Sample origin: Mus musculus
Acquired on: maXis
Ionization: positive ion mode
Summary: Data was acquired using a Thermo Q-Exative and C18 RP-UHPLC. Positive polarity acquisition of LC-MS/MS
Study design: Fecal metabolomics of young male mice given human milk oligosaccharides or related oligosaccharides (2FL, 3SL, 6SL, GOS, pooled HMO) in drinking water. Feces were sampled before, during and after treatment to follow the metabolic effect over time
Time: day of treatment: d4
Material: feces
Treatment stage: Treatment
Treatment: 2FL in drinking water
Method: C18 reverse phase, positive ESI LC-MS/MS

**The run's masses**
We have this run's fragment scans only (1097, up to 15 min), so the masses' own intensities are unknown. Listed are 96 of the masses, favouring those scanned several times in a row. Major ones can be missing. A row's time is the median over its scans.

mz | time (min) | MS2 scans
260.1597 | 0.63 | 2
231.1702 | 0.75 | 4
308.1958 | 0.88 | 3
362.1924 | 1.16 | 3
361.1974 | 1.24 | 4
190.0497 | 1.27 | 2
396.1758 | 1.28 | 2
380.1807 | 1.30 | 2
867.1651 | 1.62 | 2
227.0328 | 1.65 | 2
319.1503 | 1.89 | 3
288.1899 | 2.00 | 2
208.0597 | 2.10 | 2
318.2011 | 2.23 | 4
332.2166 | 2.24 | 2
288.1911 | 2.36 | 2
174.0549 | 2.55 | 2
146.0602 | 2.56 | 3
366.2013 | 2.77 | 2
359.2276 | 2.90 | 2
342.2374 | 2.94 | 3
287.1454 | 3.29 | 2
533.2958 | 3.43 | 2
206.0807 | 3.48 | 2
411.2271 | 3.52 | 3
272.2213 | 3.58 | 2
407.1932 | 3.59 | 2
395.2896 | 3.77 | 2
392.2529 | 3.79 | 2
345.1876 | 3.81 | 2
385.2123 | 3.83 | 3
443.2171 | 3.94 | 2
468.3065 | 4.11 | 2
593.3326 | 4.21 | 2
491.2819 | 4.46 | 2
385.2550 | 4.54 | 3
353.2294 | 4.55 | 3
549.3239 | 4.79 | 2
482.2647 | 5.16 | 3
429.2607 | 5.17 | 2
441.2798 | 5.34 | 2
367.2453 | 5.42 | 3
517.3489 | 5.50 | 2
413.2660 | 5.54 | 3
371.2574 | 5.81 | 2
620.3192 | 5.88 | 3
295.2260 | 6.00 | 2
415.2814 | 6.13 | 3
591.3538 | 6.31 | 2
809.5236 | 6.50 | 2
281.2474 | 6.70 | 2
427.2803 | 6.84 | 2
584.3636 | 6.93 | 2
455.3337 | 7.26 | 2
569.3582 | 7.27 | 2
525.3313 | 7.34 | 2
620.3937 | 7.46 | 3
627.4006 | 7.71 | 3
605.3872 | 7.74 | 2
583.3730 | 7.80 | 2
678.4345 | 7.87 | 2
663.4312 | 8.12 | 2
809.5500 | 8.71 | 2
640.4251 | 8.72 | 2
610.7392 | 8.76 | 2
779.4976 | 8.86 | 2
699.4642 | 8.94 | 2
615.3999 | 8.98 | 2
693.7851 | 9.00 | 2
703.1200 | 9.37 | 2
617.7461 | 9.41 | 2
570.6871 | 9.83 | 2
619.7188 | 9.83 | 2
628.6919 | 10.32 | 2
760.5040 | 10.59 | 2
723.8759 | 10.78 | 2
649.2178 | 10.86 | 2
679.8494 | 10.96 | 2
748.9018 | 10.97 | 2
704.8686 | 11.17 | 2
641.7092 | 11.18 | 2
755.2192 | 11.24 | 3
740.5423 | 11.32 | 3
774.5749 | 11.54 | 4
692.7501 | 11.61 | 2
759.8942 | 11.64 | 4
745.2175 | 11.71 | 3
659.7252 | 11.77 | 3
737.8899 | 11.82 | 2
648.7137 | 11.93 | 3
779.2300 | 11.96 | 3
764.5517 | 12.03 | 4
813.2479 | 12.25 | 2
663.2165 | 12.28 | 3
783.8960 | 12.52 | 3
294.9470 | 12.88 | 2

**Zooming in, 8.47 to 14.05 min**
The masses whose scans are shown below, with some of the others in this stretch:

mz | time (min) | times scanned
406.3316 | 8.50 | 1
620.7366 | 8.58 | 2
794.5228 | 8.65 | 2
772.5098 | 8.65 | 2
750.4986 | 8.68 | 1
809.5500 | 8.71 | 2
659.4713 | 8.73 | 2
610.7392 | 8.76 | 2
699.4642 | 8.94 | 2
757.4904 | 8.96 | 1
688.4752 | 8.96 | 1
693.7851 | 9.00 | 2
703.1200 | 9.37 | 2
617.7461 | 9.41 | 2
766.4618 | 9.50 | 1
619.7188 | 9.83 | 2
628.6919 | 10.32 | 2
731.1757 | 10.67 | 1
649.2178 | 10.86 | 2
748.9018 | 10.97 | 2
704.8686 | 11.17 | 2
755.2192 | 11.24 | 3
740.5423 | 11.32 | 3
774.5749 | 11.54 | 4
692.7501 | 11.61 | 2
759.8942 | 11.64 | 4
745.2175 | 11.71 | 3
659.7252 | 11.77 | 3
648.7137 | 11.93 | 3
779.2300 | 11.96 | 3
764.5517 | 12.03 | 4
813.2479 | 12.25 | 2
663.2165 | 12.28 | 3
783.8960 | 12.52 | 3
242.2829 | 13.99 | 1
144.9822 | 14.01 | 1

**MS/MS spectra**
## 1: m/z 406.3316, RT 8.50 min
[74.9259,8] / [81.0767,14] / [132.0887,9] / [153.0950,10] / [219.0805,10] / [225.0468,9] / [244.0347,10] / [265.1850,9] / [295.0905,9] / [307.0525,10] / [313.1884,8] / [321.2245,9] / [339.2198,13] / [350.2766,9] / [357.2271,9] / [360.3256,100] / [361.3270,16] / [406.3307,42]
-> Ion formula probably C25H44NO3+.
Peak formulas, by exact mass: m/z 360.3256 C24H42NO+ (CH2O2 lost) | m/z 406.3307 precursor

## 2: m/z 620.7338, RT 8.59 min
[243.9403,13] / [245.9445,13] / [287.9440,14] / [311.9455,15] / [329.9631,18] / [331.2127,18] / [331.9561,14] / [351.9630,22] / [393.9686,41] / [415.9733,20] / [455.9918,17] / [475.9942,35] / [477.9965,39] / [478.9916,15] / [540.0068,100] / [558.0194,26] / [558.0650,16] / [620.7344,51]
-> Likely inorganic or metal-containing ion. This scan alone may not settle the call.

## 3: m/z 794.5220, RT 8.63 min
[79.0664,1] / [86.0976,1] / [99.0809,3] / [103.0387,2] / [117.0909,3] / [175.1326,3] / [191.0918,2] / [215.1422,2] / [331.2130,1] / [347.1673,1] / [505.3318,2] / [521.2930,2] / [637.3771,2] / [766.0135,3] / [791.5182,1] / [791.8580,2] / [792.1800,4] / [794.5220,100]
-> Small ions: 103.0387 C4H7O3+, 86.0976 C5H12N+.

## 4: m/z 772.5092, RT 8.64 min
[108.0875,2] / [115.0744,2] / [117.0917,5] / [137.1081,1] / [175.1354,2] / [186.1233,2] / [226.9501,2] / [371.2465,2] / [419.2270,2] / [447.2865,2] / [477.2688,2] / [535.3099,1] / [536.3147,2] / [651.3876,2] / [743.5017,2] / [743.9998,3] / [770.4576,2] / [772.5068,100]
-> Small ions: 137.1081 C8H13N2+, 117.0917 C6H13O2+.

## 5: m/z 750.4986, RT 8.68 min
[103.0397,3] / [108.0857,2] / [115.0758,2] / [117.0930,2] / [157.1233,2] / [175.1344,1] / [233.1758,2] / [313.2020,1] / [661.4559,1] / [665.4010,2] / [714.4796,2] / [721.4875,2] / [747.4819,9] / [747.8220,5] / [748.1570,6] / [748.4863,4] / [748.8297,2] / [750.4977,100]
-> Losses from the precursor: 2 H2O to 714.4796. Small ions: 157.1233 C9H17O2+.

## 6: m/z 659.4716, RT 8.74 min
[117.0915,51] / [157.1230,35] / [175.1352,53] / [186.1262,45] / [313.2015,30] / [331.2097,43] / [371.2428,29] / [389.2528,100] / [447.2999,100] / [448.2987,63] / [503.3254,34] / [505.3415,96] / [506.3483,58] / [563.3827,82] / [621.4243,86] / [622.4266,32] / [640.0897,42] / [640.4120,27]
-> Small ions: 157.1230 C9H17O2+.

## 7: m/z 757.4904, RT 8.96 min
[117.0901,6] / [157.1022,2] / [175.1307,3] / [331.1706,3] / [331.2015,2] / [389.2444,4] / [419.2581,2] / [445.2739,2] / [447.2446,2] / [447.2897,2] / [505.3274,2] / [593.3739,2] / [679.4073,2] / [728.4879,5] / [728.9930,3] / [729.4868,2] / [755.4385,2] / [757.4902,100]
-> Small ions: 157.1022 C12H13+.

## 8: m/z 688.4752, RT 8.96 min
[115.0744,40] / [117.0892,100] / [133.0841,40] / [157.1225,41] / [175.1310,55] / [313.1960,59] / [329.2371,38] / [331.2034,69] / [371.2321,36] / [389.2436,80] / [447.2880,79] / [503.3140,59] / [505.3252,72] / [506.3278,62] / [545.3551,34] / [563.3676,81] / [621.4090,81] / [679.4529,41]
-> Unassigned.

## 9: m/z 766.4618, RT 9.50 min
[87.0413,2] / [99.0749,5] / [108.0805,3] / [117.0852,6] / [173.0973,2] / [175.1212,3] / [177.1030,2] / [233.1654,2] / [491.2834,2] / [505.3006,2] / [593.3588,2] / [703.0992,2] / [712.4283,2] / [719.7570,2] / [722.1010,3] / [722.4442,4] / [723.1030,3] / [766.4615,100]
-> Losses from the precursor: 3 H2O to 712.4283. Small ions: 108.0805 C7H10N+.

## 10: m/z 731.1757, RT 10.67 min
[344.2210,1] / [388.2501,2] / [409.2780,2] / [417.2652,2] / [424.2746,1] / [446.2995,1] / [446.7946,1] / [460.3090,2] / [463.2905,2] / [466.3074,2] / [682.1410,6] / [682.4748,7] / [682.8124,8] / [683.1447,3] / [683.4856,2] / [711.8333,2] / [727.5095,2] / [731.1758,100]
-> Ion formula probably C32H36NaO18+. This scan alone may not settle the call.

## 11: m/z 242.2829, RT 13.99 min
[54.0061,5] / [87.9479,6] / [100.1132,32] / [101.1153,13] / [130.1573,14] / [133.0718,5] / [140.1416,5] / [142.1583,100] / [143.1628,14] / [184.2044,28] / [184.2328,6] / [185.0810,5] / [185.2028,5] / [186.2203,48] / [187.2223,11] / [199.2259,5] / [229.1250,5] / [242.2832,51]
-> Ion formula C16H36N+; adduct and structure open. Likely class: Organonitrogen compounds. This scan alone may not settle the call.
Peak formulas, by exact mass: m/z 100.1132 C6H14N+ | m/z 142.1583 C9H20N+ | m/z 184.2044 C12H26N+ (C4H10 lost) | m/z 186.2203 C12H28N+ (C4H8 lost) | m/z 242.2832 precursor

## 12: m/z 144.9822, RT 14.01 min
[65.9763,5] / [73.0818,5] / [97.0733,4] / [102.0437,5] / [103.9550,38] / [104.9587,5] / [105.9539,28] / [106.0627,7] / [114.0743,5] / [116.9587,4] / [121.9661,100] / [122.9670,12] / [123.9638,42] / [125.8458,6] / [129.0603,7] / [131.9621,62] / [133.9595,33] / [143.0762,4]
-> Likely inorganic or metal-containing ion.

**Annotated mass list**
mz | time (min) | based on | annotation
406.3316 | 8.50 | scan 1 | tentatively C25H44NO3+
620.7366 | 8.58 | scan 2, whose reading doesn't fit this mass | unassigned
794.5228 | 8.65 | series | probably a PEG-type polymer or detergent, one of a series with steps of C2H4O
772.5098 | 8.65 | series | probably a PEG-type polymer or detergent, one of a series with steps of C2H4O
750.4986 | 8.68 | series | probably a PEG-type polymer or detergent, one of a series with steps of C2H4O
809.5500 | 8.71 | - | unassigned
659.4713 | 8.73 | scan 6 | unassigned
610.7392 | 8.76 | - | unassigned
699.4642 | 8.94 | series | probably a PEG-type polymer or detergent, one of a series with steps of C2H4O
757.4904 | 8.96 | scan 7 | unassigned
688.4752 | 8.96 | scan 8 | unassigned
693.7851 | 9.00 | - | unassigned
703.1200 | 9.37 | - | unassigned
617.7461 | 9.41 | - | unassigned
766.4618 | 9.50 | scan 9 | unassigned
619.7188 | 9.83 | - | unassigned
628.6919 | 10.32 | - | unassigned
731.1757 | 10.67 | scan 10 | tentatively C32H36NaO18+
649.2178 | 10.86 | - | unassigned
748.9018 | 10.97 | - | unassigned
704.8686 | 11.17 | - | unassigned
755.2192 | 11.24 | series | probably a PEG-type polymer or detergent, one of a series with steps of C2H4O
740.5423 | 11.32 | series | probably a PEG-type polymer or detergent, one of a series with steps of C2H4O
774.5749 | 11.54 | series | probably a PEG-type polymer or detergent, one of a series with steps of C2H4O
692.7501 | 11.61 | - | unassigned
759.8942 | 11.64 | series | probably a PEG-type polymer or detergent, one of a series with steps of C2H4O
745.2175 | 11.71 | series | probably a PEG-type polymer or detergent, one of a series with steps of C2H4O
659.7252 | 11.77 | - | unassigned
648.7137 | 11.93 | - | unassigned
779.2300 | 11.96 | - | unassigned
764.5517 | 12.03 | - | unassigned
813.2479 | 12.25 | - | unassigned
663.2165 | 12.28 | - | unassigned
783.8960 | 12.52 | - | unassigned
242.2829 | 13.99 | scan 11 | probably C16H36N+
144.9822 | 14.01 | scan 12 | probably an inorganic or metal-containing ion